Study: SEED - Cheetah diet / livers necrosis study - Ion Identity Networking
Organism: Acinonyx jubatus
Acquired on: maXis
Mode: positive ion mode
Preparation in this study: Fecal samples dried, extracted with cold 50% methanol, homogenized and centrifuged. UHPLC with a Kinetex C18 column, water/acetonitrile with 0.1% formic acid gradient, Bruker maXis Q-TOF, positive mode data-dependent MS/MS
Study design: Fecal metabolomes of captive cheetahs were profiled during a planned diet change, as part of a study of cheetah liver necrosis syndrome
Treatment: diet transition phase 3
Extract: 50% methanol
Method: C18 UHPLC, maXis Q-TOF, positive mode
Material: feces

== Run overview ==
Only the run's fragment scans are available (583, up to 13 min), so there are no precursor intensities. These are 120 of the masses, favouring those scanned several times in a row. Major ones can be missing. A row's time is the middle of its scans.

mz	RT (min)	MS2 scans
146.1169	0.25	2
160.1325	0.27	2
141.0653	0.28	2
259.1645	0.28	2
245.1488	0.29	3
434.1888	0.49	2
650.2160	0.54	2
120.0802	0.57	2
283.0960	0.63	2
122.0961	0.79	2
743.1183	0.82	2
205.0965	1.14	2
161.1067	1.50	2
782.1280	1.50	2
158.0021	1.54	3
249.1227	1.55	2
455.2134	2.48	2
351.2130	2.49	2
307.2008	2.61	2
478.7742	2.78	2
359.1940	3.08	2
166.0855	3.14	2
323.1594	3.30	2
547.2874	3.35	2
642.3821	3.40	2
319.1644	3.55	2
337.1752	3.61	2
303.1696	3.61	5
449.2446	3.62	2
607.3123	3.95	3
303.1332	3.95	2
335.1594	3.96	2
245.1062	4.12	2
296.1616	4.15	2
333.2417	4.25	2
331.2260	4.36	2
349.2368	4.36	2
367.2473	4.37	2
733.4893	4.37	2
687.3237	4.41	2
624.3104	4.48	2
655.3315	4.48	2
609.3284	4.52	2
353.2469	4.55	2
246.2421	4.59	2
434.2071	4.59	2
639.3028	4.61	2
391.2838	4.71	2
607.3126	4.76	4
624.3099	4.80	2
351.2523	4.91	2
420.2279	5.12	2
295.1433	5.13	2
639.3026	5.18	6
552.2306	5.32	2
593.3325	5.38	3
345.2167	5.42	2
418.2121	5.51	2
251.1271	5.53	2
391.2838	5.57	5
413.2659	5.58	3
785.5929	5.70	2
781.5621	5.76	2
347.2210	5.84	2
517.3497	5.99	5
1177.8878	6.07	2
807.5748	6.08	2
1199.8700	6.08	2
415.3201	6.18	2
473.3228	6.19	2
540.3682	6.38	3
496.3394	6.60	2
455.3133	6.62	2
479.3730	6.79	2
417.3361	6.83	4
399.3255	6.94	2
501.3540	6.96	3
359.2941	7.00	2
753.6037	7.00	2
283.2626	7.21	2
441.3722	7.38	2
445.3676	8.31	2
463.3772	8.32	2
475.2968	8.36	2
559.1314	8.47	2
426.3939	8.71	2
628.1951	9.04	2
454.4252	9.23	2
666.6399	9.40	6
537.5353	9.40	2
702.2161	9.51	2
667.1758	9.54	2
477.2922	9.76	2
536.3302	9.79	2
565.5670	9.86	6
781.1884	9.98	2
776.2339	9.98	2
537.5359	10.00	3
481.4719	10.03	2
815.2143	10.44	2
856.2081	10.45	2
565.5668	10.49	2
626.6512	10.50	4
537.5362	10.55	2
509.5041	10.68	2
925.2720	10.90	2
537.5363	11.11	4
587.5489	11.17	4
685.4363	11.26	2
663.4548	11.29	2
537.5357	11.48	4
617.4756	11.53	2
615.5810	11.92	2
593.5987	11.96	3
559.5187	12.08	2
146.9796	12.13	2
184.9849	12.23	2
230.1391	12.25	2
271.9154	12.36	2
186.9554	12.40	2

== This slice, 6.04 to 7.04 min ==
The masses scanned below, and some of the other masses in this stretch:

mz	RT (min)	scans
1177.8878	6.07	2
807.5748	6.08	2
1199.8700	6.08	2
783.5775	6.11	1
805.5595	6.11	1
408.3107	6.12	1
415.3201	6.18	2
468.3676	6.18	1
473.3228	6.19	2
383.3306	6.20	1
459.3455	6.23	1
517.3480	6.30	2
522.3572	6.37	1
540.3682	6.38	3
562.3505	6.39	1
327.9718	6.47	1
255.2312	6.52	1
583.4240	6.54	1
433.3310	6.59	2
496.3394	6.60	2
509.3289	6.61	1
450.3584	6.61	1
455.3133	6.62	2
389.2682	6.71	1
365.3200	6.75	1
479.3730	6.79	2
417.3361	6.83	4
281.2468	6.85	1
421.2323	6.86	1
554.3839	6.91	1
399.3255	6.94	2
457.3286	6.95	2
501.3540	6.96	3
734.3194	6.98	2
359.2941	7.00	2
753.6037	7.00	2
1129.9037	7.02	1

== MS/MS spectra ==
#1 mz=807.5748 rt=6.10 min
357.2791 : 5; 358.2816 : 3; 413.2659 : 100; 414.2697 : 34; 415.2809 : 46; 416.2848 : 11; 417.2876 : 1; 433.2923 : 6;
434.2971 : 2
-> Composition C48H80NaO8+; not identified further. Class: Steroids and steroid derivatives.
Ranked candidates for C24H40O4 [2M+Na]+:
  ChenoDeoxyCholic acid, CC(CCC(=O)O)C1CCC2C3C(O)CC4CC(O)CCC4(C)C3CCC12C, p=12%
  Hyodeoxycholic acid, CC(CCC(=O)O)C1CCC2C3CC(O)C4CC(O)CCC4(C)C3CCC12C, p=9%
  CC(CCC(=O)O)C1CCC2C3CCC4CC(O)CCC4(C)C3C(O)CC12C, p=7%
  Isodeoxycholic acid, CC(CCC(=O)O)C1CCC2C3C(O)CC4CCCCC4(C)C3CC(O)C12C, p=3%
  not listed, p=69%
Peaks:
  357.2791 C24H37O2+

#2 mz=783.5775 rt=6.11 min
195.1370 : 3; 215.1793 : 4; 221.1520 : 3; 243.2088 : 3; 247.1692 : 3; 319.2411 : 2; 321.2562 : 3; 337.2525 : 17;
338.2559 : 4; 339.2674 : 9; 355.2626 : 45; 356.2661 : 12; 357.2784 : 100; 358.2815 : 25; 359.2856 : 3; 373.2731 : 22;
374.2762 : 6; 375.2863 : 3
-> Tentatively CC(CCC(=O)O)C1CCC2C3C(O)CC4CC(OC(=O)CCC(C)C5CCC6C7C(O)CC8CC(O)CCC8(C)C7CC(O)C56C)CCC4(C)C3CCC12C or a related isomer (C48H78O8, [M+H]+).
Ranked candidates for C48H78O8 [M+H]+:
  CC(CCC(=O)O)C1CCC2C3C(O)CC4CC(OC(=O)CCC(C)C5CCC6C7C(O)CC8CC(O)CCC8(C)C7CC(O)C56C)CCC4(C)C3CCC12C, p=38%
  CC(CCC(=O)OC1CCC2(C)C(C1)CC(O)C1C2CC(O)C2(C)C(C(C)CCC(=O)O)CCC12)C1CCC2C3CCC4CC(O)CCC4(C)C3CC(O)C12C, p=10%
  CC(CCC(=O)OC1CCC2(C)C(C1)CC(O)C1C2CC(O)C2(C)C(C(C)CCC(=O)O)CCC12)C1CCC2C3C(O)CC4CC(O)CCC4(C)C3CCC12C, p=7%
  not listed, p=45%
Peaks:
  373.2731 C24H37O3+
  357.2784 C24H37O2+
  355.2626 C24H35O2+
  339.2674 C24H35O+
  337.2525 C24H33O+

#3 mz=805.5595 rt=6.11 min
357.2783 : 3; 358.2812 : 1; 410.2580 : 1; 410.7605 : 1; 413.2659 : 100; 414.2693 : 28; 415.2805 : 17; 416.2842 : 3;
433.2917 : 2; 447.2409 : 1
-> Appears at about the same time as scan 2, and together they fit one molecule, C48H78O8, as [M+H]+ there and [M+Na]+ here. Tentatively CC(CCC(=O)O)C1CCC2C3C(O)CC4CC(OC(=O)CCC(C)C5CCC6C7C(O)CC8CC(O)CCC8(C)C7CC(O)C56C)CCC4(C)C3CCC12C or a related isomer (C48H78O8, [M+Na]+). This ion alone may not settle the call.

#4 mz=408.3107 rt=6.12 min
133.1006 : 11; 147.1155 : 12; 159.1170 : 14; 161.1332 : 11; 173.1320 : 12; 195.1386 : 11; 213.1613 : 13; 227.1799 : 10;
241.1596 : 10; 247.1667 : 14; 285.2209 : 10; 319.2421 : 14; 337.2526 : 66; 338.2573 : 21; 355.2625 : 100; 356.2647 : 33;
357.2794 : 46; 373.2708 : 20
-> Tentatively 7alpha-hydroxy-3-oxo-5beta-cholan-24-oate, CC(CCC(=O)O)C1CCC2C3C(O)CC4CC(=O)CCC4(C)C3CCC12C or a related isomer (C24H38O4, [M+NH4]+). Class: Steroids and steroid derivatives.
Ranked candidates for C24H38O4 [M+NH4]+:
  7alpha-hydroxy-3-oxo-5beta-cholan-24-oate, CC(CCC(=O)O)C1CCC2C3C(O)CC4CC(=O)CCC4(C)C3CCC12C, p=41%
  12alpha-hydroxy-3-oxo-5beta-cholan-24-oate, CC(CCC(=O)O)C1CCC2C3CCC4CC(=O)CCC4(C)C3CC(O)C12C, p=24%
  3beta-Hydroxy-11-oxo-5beta-cholan-24-oic Acid, CC(CCC(=O)O)C1CCC2C3CCC4CC(O)CCC4(C)C3C(=O)CC12C, p=6%
  CC(CCC(=O)O)C1CCC2C3CC(=O)C4CC(O)CCC4(C)C3CCC12C, p=5%
  not listed, p=24%
Peaks:
  373.2708 C24H37O3+ (loss of H2O + NH3)
  355.2625 C24H35O2+ (loss of 2 H2O + NH3)
  337.2526 C24H33O+
  319.2421 C24H31+
  173.1320 C13H17+
  159.1170 C12H15+
  147.1155 C11H15+
  133.1006 C10H13+

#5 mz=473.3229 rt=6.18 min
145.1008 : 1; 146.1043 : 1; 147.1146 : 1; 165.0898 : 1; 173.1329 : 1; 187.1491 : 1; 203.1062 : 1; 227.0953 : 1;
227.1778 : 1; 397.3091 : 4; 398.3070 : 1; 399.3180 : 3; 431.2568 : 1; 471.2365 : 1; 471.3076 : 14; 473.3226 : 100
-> Composition C27H46NaO5+; not identified further.

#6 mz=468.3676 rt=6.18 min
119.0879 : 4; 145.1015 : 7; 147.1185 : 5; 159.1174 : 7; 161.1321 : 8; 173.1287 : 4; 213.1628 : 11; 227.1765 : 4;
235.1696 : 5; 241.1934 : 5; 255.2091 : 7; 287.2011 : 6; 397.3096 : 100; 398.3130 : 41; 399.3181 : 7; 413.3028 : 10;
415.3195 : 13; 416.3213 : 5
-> Likely trihydroxycholestanoic acid, CC(CCCC(C)C1CCC2C3C(O)CC4CC(O)CCC4(C)C3CC(O)C12C)C(=O)O or a close isomer (C27H46O5, [M+NH4]+). Class: Steroids and steroid derivatives. This scan alone may not settle the call.
Ranked candidates for C27H46O5 [M+NH4]+:
  trihydroxycholestanoic acid, CC(CCCC(C)C1CCC2C3C(O)CC4CC(O)CCC4(C)C3CC(O)C12C)C(=O)O, p=10%
  CCCC1C(O)C2C(CC(O)C3(C)C(C(C)CCC(=O)O)CCC23)C2(C)CCC(O)CC12, p=6%
  1beta,3alpha,7alpha-trihydroxy-5beta-cholestan-26-oic acid, CC(CCCC(C)C1CCC2C3C(O)CC4CC(O)CC(O)C4(C)C3CCC12C)C(=O)O, p=5%
  CC(CCCC(C)C1CC(O)C2C3C(O)CC4CC(O)CCC4(C)C3CCC12C)C(=O)O, p=4%
  not listed, p=75%
Peaks:
  415.3195 C27H43O3+ (loss of 2 H2O + NH3)
  397.3096 C27H41O2+
  255.2091 C19H27+
  241.1934 C18H25+
  213.1628 C16H21+
  161.1321 C12H17+
  145.1015 C11H13+

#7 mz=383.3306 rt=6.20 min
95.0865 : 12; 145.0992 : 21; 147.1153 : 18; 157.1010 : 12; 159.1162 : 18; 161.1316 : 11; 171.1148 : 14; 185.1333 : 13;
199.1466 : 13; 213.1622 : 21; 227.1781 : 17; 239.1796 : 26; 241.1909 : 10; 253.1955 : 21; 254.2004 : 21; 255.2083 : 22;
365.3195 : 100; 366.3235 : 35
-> Likely formula C27H46O3 ([M+H-2H2O]+, ion C27H43O+). Class: Steroids and steroid derivatives.
Peaks:
  365.3195 C27H41+ (loss of H2O)
  255.2083 C19H27+ (loss of C8H16O)
  239.1796 C18H23+ (loss of C9H20O)
  227.1781 C17H23+ (loss of C10H20O)
  213.1622 C16H21+ (loss of C11H22O)
  199.1466 C15H19+ (loss of C12H24O)
  161.1316 C12H17+
  159.1162 C12H15+
  157.1010 C12H13+
  147.1153 C11H15+

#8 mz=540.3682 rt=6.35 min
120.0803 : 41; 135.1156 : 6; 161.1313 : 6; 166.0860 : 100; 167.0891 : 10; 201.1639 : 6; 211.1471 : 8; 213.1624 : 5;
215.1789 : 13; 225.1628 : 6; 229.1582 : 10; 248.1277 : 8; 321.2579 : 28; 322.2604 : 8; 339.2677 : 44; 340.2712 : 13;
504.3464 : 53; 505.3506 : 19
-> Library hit: Phe-DCA; C33H49NO5; [M+H]+; CC(CCC(=O)NC(Cc1ccccc1)C(=O)O)C1CCC2C3CCC4CC(O)CCC4(C)C3CC(O)C12C. Alternative with the same formula: Phenylalanine conjugated chenodeoxycholic acid (CC(CCC(=O)NC(Cc1ccccc1)C(=O)O)C1CCC2C3C(O)CC4CC(O)CCC4(C)C3CCC12C).
Peaks:
  504.3464 C33H46NO3+ (loss of 2 H2O)
  339.2677 C24H35O+
  321.2579 C24H33+
  248.1277 C14H18NO3+
  229.1582 C16H21O+
  225.1628 C17H21+
  215.1789 C16H23+
  213.1624 C16H21+
  211.1471 C16H19+
  201.1639 C15H21+
  166.0860 C9H12NO2+
  161.1313 C12H17+
  135.1156 C10H15+
  120.0803 C8H10N+

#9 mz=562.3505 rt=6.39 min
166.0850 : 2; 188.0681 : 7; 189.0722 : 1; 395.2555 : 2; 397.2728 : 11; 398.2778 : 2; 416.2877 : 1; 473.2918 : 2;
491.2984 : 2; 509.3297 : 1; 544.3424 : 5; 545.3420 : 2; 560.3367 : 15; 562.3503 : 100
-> Elutes with scan 8, and together they fit one molecule, C33H49NO5, as [M+H]+ there and [M+Na]+ here. That would make the ion C33H49NNaO5+.

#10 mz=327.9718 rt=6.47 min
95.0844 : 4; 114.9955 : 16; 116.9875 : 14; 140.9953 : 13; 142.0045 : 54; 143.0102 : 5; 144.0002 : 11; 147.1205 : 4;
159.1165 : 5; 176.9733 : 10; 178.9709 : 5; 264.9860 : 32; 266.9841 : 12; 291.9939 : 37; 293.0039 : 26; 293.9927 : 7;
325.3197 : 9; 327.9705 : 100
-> Losses from the precursor: HCl to 291.9939. By mass alone: 95.0844 C7H11+. No formula scored well. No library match.

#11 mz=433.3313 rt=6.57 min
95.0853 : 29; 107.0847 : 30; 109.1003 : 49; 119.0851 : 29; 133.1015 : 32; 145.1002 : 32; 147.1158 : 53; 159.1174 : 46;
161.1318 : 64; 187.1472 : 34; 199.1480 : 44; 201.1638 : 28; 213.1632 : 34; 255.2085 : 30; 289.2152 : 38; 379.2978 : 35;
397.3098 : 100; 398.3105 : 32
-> Composition C27H45O4+; not identified further. Class: Steroids and steroid derivatives.
Peaks:
  397.3098 C27H41O2+ (loss of 2 H2O)
  379.2978 C27H39O+ (loss of 3 H2O)
  289.2152 C19H29O2+ (loss of C8H16O2)
  255.2085 C19H27+ (loss of C8H18O4)
  213.1632 C16H21+
  201.1638 C15H21+
  199.1480 C15H19+
  187.1472 C14H19+
  161.1318 C12H17+
  147.1158 C11H15+
  145.1002 C11H13+
  133.1015 C10H13+
  119.0851 C9H11+
  109.1003 C8H13+
  107.0847 C8H11+
  95.0853 C7H11+

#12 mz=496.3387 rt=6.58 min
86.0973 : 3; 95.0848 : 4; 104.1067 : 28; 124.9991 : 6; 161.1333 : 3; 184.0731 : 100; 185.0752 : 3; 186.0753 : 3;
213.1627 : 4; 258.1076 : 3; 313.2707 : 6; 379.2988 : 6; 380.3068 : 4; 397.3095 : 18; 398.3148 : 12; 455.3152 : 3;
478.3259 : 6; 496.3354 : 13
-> Level 3: LPC 16:0 | C24H50NO7P | [M+H]+. Branching and the place of the chain on the backbone are not determined.
Peaks:
  496.3354 precursor
  478.3259 C24H49NO6P+ (loss of H2O)
  213.1627 C16H21+
  184.0731 C5H15NO4P+
  124.9991 C2H6O4P+
  104.1067 C5H14NO+
  95.0848 C7H11+

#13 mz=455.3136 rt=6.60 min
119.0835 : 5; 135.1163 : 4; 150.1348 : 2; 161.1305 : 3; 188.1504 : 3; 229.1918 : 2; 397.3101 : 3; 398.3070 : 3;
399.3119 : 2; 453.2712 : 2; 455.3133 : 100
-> Best ion formula, uncertain: C27H44NaO4+. This ion alone may not settle the call.

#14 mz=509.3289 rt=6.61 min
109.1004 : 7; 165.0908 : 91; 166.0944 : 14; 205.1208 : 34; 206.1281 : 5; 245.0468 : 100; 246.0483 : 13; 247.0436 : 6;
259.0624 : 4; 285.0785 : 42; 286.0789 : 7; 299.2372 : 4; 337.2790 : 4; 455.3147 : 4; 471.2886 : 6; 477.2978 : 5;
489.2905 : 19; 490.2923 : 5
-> Likely formula C29H48O5S ([M+H]+, ion C29H49O5S+).
Ranked candidates for C29H48O5S [M+H]+:
  Cc1c(C)c2c(c(C)c1OS(=O)(=O)O)CCC(C)(C=CCC(C)CCCC(C)CCCC(C)C)O2 (in silico), p=10%
  not listed, p=90%
Peaks:
  285.0785 C13H17O5S+
  245.0468 C10H13O5S+
  205.1208 C13H17O2+
  165.0908 C10H13O2+
  109.1004 C8H13+

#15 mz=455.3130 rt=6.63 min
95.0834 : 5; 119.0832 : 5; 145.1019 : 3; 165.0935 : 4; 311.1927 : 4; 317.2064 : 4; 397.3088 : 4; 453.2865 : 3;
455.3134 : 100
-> Composition C27H44NaO4+; not identified further. This ion alone may not settle the call.
Peaks:
  455.3134 precursor
  397.3088 C27H41O2+
  317.2064 C18H30NaO3+ (loss of C9H14O)

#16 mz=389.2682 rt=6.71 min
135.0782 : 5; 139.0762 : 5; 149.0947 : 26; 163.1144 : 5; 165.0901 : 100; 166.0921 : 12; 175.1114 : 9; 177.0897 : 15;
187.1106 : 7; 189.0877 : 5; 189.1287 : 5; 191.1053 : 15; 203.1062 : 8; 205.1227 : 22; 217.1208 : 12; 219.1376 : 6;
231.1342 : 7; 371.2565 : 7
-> Likely formula C24H36O4 ([M+H]+, ion C24H37O4+). This scan alone may not settle the call.
Ranked candidates for C24H36O4 [M+H]+:
  CC(=CCCC(C)CCCC1(C)CCc2c(C)c(O)c(C)c(C)c2O1)C(=O)O (in silico), p=12%
  CCCCCCCC=CC1(C)CCc2c(C)c(OCC(=O)O)c(C)c(C)c2O1, p=7%
  not listed, p=81%
Peaks:
  371.2565 C24H35O3+ (loss of H2O)
  219.1376 C14H19O2+ (loss of C10H18O2)
  217.1208 C14H17O2+ (loss of C10H20O2)
  203.1062 C13H15O2+ (loss of C11H22O2)
  191.1053 C12H15O2+ (loss of C12H22O2)
  187.1106 C13H15O+
  177.0897 C11H13O2+
  175.1114 C12H15O+
  165.0901 C10H13O2+
  149.0947 C10H13O+

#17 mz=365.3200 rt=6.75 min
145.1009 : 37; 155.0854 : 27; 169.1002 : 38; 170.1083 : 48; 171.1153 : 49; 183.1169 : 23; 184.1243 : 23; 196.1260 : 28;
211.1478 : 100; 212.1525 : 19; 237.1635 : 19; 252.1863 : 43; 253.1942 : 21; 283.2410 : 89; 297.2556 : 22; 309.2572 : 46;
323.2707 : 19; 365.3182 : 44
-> Best ion formula, uncertain: C27H41+.
Ranked candidates:
  Cc1cc2c(c3c1C(C(C)CCCC(C)C)CC3)CCC1CC(O)CCC21C as [M+H-H2O]+, p=9%
  Cc1c2c(cc3c1CCC1(C)C3CCC1C(C)CCCC(C)C)C=CCC2 as [M+H]+, p=5%
  not listed, p=86%
Peaks:
  365.3182 precursor
  323.2707 C24H35+ (loss of C3H6)
  309.2572 C23H33+ (loss of C4H8)
  297.2556 C22H33+ (loss of C5H8)
  283.2410 C21H31+ (loss of C6H10)
  253.1942 C19H25+ (loss of C8H16)
  252.1863 C19H24+•
  237.1635 C18H21+ (loss of C9H20)
  211.1478 C16H19+ (loss of C11H22)
  184.1243 C14H16+•
  183.1169 C14H15+ (loss of C13H26)
  171.1153 C13H15+ (loss of C14H26)
  170.1083 C13H14+•
  169.1002 C13H13+ (loss of C14H28)
  155.0854 C12H11+
  145.1009 C11H13+

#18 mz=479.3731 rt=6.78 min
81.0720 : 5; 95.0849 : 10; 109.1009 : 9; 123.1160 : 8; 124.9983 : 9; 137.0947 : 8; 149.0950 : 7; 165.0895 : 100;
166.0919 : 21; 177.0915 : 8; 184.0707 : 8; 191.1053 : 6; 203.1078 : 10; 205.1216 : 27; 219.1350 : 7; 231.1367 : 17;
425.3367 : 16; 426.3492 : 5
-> Likely formula C29H50O5 ([M+H]+, ion C29H51O5+). Class: Prenol lipids.
Ranked candidates for C29H50O5 [M+H]+:
  Cc1c(C)c2c(c(C)c1O)CCC(C)(CCCC(C)CCCC(C)(O)CCC(O)C(C)(C)O)O2, p=29%
  Cc1c(C)c2c(c(C)c1O)CCC(C)(CCCC(CO)CCCC(CO)CCCC(C)CO)O2, p=9%
  CCC(O)C(O)CCC(C)(O)CCCC(C)CCCC1(C)CCc2c(C)c(O)c(C)c(C)c2O1, p=8%
  not listed, p=54%
Peaks:
  231.1367 C15H19O2+
  205.1216 C13H17O2+
  191.1053 C12H15O2+
  165.0895 C10H13O2+
  149.0950 C10H13O+
  137.0947 C9H13O+
  123.1160 C9H15+
  109.1009 C8H13+
  95.0849 C7H11+

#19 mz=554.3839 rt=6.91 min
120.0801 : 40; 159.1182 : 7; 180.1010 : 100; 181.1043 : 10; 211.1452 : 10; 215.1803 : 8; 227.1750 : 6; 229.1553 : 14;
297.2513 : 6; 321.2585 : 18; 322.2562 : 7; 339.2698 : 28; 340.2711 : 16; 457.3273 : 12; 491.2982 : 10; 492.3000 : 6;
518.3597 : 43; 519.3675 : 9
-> Losses from the precursor: 2 H2O to 518.3597. By mass alone: 120.0801 C8H10N+. Often a marker: 120.0801 (phenylalanine immonium); isomers are possible. No formula scored well. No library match.

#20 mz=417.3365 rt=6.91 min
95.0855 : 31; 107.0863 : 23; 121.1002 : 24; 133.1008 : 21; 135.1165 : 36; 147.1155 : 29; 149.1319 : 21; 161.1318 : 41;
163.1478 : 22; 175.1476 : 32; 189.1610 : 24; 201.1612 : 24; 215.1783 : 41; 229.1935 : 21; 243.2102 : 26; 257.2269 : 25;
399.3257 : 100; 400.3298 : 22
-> Composition C27H45O3+; not identified further. Class: Steroids and steroid derivatives.
Peaks:
  399.3257 C27H43O2+ (loss of H2O)
  243.2102 C18H27+ (loss of C9H18O3)
  229.1935 C17H25+ (loss of C10H20O3)
  215.1783 C16H23+
  175.1476 C13H19+
  163.1478 C12H19+
  161.1318 C12H17+
  149.1319 C11H17+
  147.1155 C11H15+
  135.1165 C10H15+
  133.1008 C10H13+
  121.1002 C9H13+
  95.0855 C7H11+

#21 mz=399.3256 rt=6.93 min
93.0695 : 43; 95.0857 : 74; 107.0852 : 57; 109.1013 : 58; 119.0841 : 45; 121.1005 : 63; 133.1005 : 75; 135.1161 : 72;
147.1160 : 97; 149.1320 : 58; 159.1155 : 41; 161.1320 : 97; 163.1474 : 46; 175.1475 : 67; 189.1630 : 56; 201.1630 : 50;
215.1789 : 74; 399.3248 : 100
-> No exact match. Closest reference: 5beta-Cholestane-3alpha,7alpha,26-triol, CC(CO)CCCC(C)C1CCC2C3C(O)CC4CC(O)CCC4(C)C3CCC12C ([M+H-2H2O]+ 385.3465), shifted by +13.9793 (+O -H2). Ion formula C27H43O2+. Reads as CH2 oxidized to a carbonyl.
Peaks:
  399.3248 precursor
  215.1789 C16H23+ (loss of C11H20O2)
  201.1630 C15H21+ (loss of C12H22O2)
  189.1630 C14H21+
  175.1475 C13H19+
  163.1474 C12H19+
  161.1320 C12H17+
  159.1155 C12H15+
  149.1320 C11H17+
  147.1160 C11H15+
  135.1161 C10H15+
  133.1005 C10H13+
  121.1005 C9H13+
  119.0841 C9H11+
  109.1013 C8H13+
  107.0852 C8H11+
  95.0857 C7H11+

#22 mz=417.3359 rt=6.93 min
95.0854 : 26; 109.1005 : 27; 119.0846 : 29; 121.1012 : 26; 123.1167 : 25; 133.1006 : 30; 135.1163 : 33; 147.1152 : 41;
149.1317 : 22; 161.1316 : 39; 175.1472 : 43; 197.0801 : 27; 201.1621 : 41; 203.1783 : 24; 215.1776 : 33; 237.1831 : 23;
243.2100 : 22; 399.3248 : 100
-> Composition C27H45O3+; not identified further. Class: Steroids and steroid derivatives.
Peaks:
  399.3248 C27H43O2+ (loss of H2O)
  243.2100 C18H27+ (loss of C9H18O3)
  237.1831 C15H25O2+ (loss of C12H20O)
  215.1776 C16H23+
  203.1783 C15H23+
  201.1621 C15H21+
  175.1472 C13H19+
  161.1316 C12H17+
  149.1317 C11H17+
  135.1163 C10H15+
  133.1006 C10H13+
  123.1167 C9H15+
  121.1012 C9H13+
  119.0846 C9H11+
  109.1005 C8H13+
  95.0854 C7H11+

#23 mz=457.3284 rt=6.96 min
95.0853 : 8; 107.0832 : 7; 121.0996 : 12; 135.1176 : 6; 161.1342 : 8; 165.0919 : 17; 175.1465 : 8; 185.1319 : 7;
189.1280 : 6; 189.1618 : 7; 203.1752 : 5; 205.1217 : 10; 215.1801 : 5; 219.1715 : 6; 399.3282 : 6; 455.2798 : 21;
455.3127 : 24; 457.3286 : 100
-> Best ion formula, uncertain: C27H46NaO4+.

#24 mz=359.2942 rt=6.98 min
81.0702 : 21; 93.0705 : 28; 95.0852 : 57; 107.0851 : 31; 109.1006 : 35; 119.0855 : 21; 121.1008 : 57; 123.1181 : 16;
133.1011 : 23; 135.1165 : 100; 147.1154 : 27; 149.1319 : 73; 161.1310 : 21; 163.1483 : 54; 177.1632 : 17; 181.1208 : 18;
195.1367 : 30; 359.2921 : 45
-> Composition C24H39O2+; not identified further. Class: Steroids and steroid derivatives.
Peaks:
  359.2921 precursor
  195.1367 C12H19O2+ (loss of C12H20)
  181.1208 C11H17O2+ (loss of C13H22)
  177.1632 C13H21+ (loss of C11H18O2)
  163.1483 C12H19+ (loss of C12H20O2)
  161.1310 C12H17+ (loss of C12H22O2)
  149.1319 C11H17+
  147.1154 C11H15+
  135.1165 C10H15+
  133.1011 C10H13+
  121.1008 C9H13+
  119.0855 C9H11+
  109.1006 C8H13+
  107.0851 C8H11+
  95.0852 C7H11+
  93.0705 C7H9+
  81.0702 C6H9+

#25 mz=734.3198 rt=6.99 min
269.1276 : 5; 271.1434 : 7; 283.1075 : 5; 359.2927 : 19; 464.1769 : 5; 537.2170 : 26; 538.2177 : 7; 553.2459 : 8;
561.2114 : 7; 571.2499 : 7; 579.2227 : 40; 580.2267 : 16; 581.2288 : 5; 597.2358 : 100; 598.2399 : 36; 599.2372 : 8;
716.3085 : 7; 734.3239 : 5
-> No formula scored well. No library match.

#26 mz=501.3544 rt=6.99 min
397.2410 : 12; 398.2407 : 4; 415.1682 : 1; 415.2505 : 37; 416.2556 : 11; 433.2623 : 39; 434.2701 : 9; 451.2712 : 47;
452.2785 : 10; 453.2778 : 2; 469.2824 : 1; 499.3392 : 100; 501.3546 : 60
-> Composition C29H50NaO5+; not identified further. This ion alone may not settle the call.

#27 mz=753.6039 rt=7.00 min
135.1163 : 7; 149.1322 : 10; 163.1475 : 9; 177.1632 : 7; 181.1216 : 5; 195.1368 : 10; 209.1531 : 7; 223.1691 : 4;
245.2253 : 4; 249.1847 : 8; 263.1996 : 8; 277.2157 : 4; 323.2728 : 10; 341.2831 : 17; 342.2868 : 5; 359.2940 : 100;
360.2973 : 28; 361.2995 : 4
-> Composition C48H81O6+; not identified further. Class: Steroids and steroid derivatives.
Peaks:
  359.2940 C24H39O2+
  341.2831 C24H37O+
  323.2728 C24H35+
  277.2157 C18H29O2+
  263.1996 C17H27O2+
  249.1847 C16H25O2+
  245.2253 C18H29+
  223.1691 C14H23O2+
  209.1531 C13H21O2+
  195.1368 C12H19O2+
  181.1216 C11H17O2+
  177.1632 C13H21+
  163.1475 C12H19+
  149.1322 C11H17+
  135.1163 C10H15+

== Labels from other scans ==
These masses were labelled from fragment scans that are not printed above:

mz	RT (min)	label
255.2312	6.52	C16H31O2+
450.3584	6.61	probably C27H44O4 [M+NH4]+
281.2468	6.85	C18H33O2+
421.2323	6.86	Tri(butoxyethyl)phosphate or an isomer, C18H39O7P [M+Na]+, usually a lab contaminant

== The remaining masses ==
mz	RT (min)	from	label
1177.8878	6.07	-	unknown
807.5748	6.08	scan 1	C48H80NaO8+
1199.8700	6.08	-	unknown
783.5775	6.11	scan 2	tentatively CC(CCC(=O)O)C1CCC2C3C(O)CC4CC(OC(=O)CCC(C)C5CCC6C7C(O)CC8CC(O)CCC8(C)C7CC(O)C56C)CCC4(C)C3CCC12C or an isomer, C48H78O8 [M+H]+
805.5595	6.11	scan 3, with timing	probably [M+Na]+ of the molecule that gives 783.5775 (C48H78O8)
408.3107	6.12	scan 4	tentatively 7alpha-hydroxy-3-oxo-5beta-cholan-24-oate or an isomer, C24H38O4 [M+NH4]+
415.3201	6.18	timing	probably [M+H-2H2O]+ of the molecule that gives 468.3676 (likely trihydroxycholestanoic acid or an isomer)
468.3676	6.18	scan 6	likely trihydroxycholestanoic acid or an isomer, C27H46O5 [M+NH4]+
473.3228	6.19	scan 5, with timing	probably [M+Na]+ of the molecule that gives 468.3676 (likely trihydroxycholestanoic acid or an isomer)
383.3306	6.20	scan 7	probably C27H46O3 [M+H-2H2O]+
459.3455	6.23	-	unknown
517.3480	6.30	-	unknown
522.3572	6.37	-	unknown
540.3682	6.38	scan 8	putatively Phe-DCA or an isomer, C33H49NO5 [M+H]+
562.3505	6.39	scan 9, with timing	probably [M+Na]+ of the molecule that gives 540.3682 (putatively Phe-DCA or an isomer)
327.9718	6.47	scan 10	unknown
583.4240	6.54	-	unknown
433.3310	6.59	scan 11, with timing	probably [M+H]+ of the molecule that gives 450.3584 (C27H44O4)
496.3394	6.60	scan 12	LPC 16:0, C24H50NO7P [M+H]+
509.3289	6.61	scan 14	probably C29H48O5S [M+H]+
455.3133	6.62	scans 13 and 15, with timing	probably [M+Na]+ of the molecule that gives 450.3584 (C27H44O4)
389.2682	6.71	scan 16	probably C24H36O4 [M+H]+
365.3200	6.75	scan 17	tentatively C27H41+
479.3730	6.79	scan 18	probably C29H50O5 [M+H]+
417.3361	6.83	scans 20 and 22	C27H45O3+
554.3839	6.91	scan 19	unknown
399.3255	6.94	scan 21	C27H43O2+
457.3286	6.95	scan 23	tentatively C27H46NaO4+
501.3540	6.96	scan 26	probably C29H50NaO5+
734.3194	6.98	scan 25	unknown
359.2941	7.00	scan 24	C24H39O2+
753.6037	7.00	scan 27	C48H81O6+
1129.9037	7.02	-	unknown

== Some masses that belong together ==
- At 6.11 min, 2 masses probably come from one molecule, tentatively CC(CCC(=O)O)C1CCC2C3C(O)CC4CC(OC(=O)CCC(C)C5CCC6C7C(O)CC8CC(O)CCC8(C)C7CC(O)C56C)CCC4(C)C3CCC12C or an isomer (C48H78O8): 783.5775 [M+H]+ and 805.5595 [M+Na]+.
- At 6.18 min, 3 masses probably come from one molecule, likely trihydroxycholestanoic acid or an isomer (C27H46O5): 468.3676 [M+NH4]+, 473.3228 [M+Na]+ and 415.3201 [M+H-2H2O]+.
- At 6.38 min, 2 masses probably come from one molecule, putatively Phe-DCA or an isomer (C33H49NO5): 540.3682 [M+H]+ and 562.3505 [M+Na]+.
- At 6.61 min, 3 masses probably come from one molecule, C27H44O4: 450.3584 [M+NH4]+, 433.3310 [M+H]+ and 455.3133 [M+Na]+.